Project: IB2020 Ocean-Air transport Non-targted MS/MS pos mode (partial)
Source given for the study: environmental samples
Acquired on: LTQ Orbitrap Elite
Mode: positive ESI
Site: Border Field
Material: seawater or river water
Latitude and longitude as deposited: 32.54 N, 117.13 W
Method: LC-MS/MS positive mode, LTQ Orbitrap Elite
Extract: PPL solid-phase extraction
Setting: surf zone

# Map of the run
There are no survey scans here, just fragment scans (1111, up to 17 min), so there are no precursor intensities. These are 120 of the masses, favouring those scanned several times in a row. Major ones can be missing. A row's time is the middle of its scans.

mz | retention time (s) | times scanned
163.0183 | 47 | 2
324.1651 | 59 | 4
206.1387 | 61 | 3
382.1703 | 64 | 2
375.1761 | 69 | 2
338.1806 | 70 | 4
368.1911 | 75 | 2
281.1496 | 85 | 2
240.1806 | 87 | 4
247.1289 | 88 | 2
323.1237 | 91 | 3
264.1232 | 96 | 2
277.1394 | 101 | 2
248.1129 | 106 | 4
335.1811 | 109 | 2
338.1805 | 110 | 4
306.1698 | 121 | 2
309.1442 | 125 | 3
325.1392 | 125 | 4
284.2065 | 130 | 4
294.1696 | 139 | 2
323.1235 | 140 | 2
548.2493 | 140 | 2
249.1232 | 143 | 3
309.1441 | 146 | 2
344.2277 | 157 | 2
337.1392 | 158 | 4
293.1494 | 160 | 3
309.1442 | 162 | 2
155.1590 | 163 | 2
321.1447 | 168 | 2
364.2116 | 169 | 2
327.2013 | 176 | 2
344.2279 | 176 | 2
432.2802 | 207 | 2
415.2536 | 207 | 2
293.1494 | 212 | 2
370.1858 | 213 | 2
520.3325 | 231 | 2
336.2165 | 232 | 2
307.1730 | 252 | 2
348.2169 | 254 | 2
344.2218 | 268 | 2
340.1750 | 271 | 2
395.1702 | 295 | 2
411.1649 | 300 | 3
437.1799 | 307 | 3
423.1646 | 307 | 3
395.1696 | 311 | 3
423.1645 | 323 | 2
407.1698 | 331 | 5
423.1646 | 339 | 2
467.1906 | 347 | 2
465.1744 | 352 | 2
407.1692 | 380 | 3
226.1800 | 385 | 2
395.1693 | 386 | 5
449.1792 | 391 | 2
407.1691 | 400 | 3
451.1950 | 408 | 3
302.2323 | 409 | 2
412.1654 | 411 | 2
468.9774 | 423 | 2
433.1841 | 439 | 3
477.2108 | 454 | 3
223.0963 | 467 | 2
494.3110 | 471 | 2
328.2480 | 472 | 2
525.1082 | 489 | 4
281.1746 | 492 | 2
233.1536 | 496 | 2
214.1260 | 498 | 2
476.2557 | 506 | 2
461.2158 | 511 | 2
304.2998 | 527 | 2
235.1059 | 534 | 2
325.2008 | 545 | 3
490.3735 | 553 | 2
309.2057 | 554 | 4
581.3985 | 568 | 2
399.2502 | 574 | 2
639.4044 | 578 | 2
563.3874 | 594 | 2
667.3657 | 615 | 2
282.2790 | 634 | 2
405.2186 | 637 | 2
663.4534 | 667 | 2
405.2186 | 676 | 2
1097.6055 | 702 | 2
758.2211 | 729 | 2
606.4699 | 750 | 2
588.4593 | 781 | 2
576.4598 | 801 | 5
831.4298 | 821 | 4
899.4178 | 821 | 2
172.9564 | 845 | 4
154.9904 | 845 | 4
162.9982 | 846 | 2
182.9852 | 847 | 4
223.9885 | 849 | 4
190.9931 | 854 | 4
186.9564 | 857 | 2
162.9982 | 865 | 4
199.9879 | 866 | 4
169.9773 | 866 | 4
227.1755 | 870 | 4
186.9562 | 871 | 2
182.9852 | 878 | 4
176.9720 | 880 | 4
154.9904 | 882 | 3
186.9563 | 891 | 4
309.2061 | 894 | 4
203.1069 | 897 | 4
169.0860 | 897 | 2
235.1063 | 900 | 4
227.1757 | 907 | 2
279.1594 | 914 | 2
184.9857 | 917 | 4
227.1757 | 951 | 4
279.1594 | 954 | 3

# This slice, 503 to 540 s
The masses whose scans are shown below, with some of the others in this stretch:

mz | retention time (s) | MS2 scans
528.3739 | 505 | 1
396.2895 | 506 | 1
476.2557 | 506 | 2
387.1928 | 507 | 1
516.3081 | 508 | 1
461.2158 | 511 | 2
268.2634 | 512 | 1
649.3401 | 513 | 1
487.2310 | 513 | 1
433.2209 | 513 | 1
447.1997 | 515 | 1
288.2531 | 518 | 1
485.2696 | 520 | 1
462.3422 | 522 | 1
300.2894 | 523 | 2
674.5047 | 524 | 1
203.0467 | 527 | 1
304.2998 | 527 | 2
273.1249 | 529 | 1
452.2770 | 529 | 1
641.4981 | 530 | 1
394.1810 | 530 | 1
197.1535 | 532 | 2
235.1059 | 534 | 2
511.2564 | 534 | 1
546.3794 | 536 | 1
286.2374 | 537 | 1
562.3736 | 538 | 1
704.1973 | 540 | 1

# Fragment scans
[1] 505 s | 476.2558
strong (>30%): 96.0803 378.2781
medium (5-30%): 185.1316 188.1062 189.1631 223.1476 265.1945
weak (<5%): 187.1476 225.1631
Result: Losses from the precursor: H3PO4 to 378.2781. By mass alone: 96.0803 C6H10N+. Tentative formulas, best first: C26H39NO5P+, score 0.45. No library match.

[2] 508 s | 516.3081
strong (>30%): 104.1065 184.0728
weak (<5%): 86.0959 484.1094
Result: [M+H]+ of LPC 18:4, C26H46NO7P (rule-based lipid annotation).
Peak assignments:
- 184.0728: C5H15NO4P+
- 104.1065: C5H14NO+
- 86.0959: C5H12N+

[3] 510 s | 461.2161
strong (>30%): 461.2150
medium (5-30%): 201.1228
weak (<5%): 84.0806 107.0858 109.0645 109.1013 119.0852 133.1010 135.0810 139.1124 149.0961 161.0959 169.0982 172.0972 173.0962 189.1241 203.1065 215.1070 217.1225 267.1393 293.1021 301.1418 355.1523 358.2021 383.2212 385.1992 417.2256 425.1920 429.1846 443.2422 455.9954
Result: Losses from the precursor: CO2 to 417.2256. By mass alone: 133.1010 C10H13+, 119.0852 C9H11+, 109.0645 C7H9O+, 84.0806 C5H10N+. Formula: undetermined. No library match.

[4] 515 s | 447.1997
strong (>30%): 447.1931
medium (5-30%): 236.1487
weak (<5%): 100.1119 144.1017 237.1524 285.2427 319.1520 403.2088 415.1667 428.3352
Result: Losses from the precursor: CO2 to 403.2088. By mass alone: 144.1017 C7H14NO2+, 100.1119 C6H14N+. Formula: undetermined. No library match.

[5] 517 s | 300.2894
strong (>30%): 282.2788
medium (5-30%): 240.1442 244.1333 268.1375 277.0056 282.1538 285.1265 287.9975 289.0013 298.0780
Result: Tentatively the lipid SPB 18:1;O2 (C18H37NO2, [M+H]+).

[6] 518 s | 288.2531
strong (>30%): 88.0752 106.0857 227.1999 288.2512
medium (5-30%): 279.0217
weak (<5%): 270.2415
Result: [M+H]+ of Lauryl diethanolamide (C16H33NO3); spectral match. CCCCCCCCCCCC(=O)N(CCO)CCO Branching and double-bond position are not determined by this spectrum.
Peak assignments:
- 288.2512: C16H34NO3+ precursor
- 270.2415: C16H32NO2+ loss of H2O
- 227.1999: C14H27O2+ loss of C2H7NO
- 106.0857: C4H12NO2+ loss of C12H22O
- 88.0752: C4H10NO+

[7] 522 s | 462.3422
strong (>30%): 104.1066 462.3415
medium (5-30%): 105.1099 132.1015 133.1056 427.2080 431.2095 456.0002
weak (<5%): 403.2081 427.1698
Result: Tentatively LDGCC 14:0, CCCCCCCCCCCCCC(=O)OCC(O)COC(OCC[N+](C)(C)C)C(=O)[O-] or a related isomer (C24H47NO7, [M+H]+). This scan alone may not settle the call. Confidence 0.59.
Peak assignments:
- 462.3415: C24H48NO7+ precursor
- 132.1015: C6H14NO2+
- 104.1066: C5H14NO+

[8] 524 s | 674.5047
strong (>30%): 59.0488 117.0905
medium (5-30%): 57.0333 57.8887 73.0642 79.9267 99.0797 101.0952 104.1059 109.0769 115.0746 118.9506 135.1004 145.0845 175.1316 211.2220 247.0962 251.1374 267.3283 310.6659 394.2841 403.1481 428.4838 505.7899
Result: Likely PPG (11), CC(O)COC(C)COC(C)COC(C)COC(C)COC(C)COC(C)COC(C)COC(C)COC(C)COC(C)CO (C33H68O12, [M+NH4]+). Confidence 0.89.
Structure candidates for C33H68O12 [M+NH4]+, most likely first:
- PPG (11), CC(O)COC(C)COC(C)COC(C)COC(C)COC(C)COC(C)COC(C)COC(C)COC(C)COC(C)CO 0.89
- other 0.11
Peak assignments:
- 247.0962: C14H15O4+
- 175.1316: C9H19O3+
- 145.0845: C7H13O3+
- 135.1004: C6H15O3+
- 117.0905: C6H13O2+
- 115.0746: C6H11O2+
- 101.0952: C6H13O+
- 99.0797: C6H11O+
- 73.0642: C4H9O+
- 59.0488: C3H7O+
- 57.0333: C3H5O+

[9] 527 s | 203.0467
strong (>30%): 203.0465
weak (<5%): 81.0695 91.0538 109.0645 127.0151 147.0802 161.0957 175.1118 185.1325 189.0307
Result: Ion formula probably C8H12O4P+. Confidence 0.54.
Structure candidates for C8H11O4P [M+H]+, most likely first:
- dimethyl phenyl phosphate, COP(=O)(OC)Oc1ccccc1 0.47
- other 0.53
Peak assignments:
- 203.0465: C8H12O4P+ precursor
- 189.0307: C7H10O4P+ loss of CH2
- 127.0151: C2H8O4P+ loss of C6H4
- 109.0645: C7H9O+ loss of CH3O3P
- 91.0538: C7H7+ loss of CH5O4P
- 81.0695: C6H9+ loss of C2H3O4P

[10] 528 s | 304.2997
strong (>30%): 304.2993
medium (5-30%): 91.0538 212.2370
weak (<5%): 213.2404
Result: Benzododecinium, CCCCCCCCCCCC[N+](C)(C)Cc1ccccc1 or a close isomer (C21H38N, [M]+). Confidence 0.96.
Peak assignments:
- 304.2993: C21H38N+ precursor
- 212.2370: C14H30N+ loss of C7H8
- 91.0538: C7H7+

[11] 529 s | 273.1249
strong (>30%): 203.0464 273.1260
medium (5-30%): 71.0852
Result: Ion formula probably C15H22KO2+. This ion alone may not settle the call. Confidence 0.70.
Peak assignments:
- 273.1260: C15H22KO2+ precursor
- 203.0464: C10H12KO2+ loss of C5H10
- 71.0852: C5H11+

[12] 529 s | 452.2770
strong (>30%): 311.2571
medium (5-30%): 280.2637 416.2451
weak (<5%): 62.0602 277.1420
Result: [M+H]+ of LPE 16:1, C21H42NO7P (rule-based lipid annotation).
Peak assignments:
- 311.2571: C19H35O3+ loss of C2H8NO4P
- 62.0602: C2H8NO+

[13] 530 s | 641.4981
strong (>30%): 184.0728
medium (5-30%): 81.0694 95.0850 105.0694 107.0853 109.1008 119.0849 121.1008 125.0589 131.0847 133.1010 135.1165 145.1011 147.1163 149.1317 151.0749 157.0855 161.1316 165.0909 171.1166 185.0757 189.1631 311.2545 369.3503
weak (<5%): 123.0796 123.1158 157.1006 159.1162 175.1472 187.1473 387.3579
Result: By mass alone: 171.1166 C13H15+, 161.1316 C12H17+, 157.0855 C8H13O3+, 151.0749 C9H11O2+, 149.1317 C11H17+, 147.1163 C11H15+, 145.1011 C11H13+, 135.1165 C10H15+, 133.1010 C10H13+, 131.0847 C10H11+, 125.0589 C7H9O2+, 121.1008 C9H13+, 119.0849 C9H11+, 109.1008 C8H13+, 107.0853 C8H11+, 105.0694 C8H9+, 95.0850 C7H11+, 81.0694 C6H9+. Formula: undetermined. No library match.

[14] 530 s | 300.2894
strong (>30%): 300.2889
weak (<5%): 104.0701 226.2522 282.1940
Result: Ion C18H38NO2+, likely [M+H]+ of C18H37NO2; structure open. Confidence 0.80.
Peak assignments:
- 300.2889: C18H38NO2+ precursor
- 226.2522: C15H32N+ loss of C3H6O2
- 104.0701: C4H10NO2+ loss of C14H28

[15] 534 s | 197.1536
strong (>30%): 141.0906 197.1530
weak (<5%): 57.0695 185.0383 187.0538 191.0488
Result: Ion C12H21O2+, likely [M+H]+ of C12H20O2; structure open. This scan alone may not settle the call. Confidence 0.90.
Structure candidates for C12H20O2 [M+H]+, most likely first:
- 2-tert-butyl-5,5-dimethylcyclohexane-1,3-dione, CC1(C)CC(=O)C(C(C)(C)C)C(=O)C1 0.11
- other 0.89
Peak assignments:
- 197.1530: C12H21O2+ precursor
- 141.0906: C8H13O2+ loss of C4H8
- 57.0695: C4H9+ loss of C8H12O2

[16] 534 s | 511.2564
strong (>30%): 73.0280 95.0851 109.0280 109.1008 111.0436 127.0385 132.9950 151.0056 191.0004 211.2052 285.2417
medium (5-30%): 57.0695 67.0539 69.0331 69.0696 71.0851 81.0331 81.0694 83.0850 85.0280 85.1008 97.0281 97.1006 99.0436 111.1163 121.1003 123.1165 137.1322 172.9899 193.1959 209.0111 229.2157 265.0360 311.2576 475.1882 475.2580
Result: Tentatively the lipid SQMG 14:0 (C23H44O11S, [M+H-H2O]+). Confidence 0.51.
Peak assignments:
- 311.2576: C19H35O3+ loss of C4H8O7S
- 285.2417: C17H33O3+
- 265.0360: C9H13O7S+
- 229.2157: C14H29O2+
- 211.2052: C14H27O+
- 209.0111: C6H9O6S+
- 191.0004: C6H7O5S+
- 172.9899: C6H5O4S+
- 151.0056: C4H7O4S+
- 137.1322: C10H17+
- 132.9950: C4H5O3S+
- 127.0385: C6H7O3+
- 123.1165: C9H15+
- 121.1003: C9H13+
- 111.1163: C8H15+
- 111.0436: C6H7O2+
- 109.1008: C8H13+
- 109.0280: C6H5O2+
- 99.0436: C5H7O2+
- 97.1006: C7H13+
- 97.0281: C5H5O2+
- 95.0851: C7H11+
- 85.1008: C6H13+
- 85.0280: C4H5O2+
- 83.0850: C6H11+
- 81.0694: C6H9+
- 81.0331: C5H5O+
- 73.0280: C3H5O2+
- 71.0851: C5H11+
- 69.0696: C5H9+
- 69.0331: C4H5O+
- 67.0539: C5H7+
- 57.0695: C4H9+

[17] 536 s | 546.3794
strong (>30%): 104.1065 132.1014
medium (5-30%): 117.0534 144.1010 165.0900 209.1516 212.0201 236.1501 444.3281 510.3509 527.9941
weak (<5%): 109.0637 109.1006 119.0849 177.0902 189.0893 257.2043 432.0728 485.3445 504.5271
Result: Likely the lipid LDGTS 22:6 (C32H51NO6, [M+H]+). This scan alone may not settle the call. Confidence 0.70.
Peak assignments:
- 189.0893: C12H13O2+
- 177.0902: C11H13O2+
- 165.0900: C10H13O2+
- 144.1010: C7H14NO2+
- 132.1014: C6H14NO2+
- 119.0849: C9H11+
- 117.0534: C5H9O3+
- 109.1006: C8H13+
- 109.0637: C7H9O+
- 104.1065: C5H14NO+

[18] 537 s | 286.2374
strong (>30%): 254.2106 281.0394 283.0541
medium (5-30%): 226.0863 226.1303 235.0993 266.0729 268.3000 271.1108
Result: Ion formula C16H32NO3+; adduct and structure open. This scan alone may not settle the call.

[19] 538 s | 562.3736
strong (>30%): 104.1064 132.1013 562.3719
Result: [M+H]+ of C32H51NO7; probably LDGCC 22:6, CCC=CCC=CCC=CCC=CCC=CCC=CCCC(=O)OCC(O)COC(OCC[N+](C)(C)C)C(=O)[O-] or a near isomer. Confidence 0.80.
Peak assignments:
- 562.3719: C32H52NO7+ precursor
- 132.1013: C6H14NO2+
- 104.1064: C5H14NO+

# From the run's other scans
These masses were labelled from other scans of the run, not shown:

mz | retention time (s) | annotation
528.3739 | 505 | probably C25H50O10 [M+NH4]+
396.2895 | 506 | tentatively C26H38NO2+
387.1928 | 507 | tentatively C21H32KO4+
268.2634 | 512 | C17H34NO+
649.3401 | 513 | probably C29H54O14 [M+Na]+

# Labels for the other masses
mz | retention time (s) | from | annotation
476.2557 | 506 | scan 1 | not assigned
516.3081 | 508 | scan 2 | LPC 18:4, C26H46NO7P [M+H]+
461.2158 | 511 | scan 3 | not assigned
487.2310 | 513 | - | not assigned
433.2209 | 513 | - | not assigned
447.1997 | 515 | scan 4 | not assigned
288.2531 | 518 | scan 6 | putatively Lauryl diethanolamide or an isomer, C16H33NO3 [M+H]+, usually a lab contaminant
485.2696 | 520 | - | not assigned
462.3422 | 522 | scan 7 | tentatively LDGCC 14:0 or an isomer, C24H47NO7 [M+H]+
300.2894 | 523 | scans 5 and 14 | tentatively SPB 18:1;O2, C18H37NO2 [M+H]+
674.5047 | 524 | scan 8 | likely PPG (11), C33H68O12 [M+NH4]+, usually a lab contaminant
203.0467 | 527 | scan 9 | tentatively C8H12O4P+
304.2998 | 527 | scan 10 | Benzododecinium or an isomer, C21H38N [M]+, usually a lab contaminant
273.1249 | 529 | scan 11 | tentatively C15H22KO2+
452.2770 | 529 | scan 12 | LPE 16:1, C21H42NO7P [M+H]+
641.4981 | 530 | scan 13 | not assigned
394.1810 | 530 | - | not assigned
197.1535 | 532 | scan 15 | probably C12H20O2 [M+H]+
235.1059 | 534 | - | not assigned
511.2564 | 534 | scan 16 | tentatively SQMG 14:0, C23H44O11S [M+H-H2O]+
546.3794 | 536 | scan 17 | likely LDGTS 22:6, C32H51NO6 [M+H]+
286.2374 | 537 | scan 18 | probably C16H32NO3+
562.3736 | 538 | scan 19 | likely LDGCC 22:6 or an isomer, C32H51NO7 [M+H]+
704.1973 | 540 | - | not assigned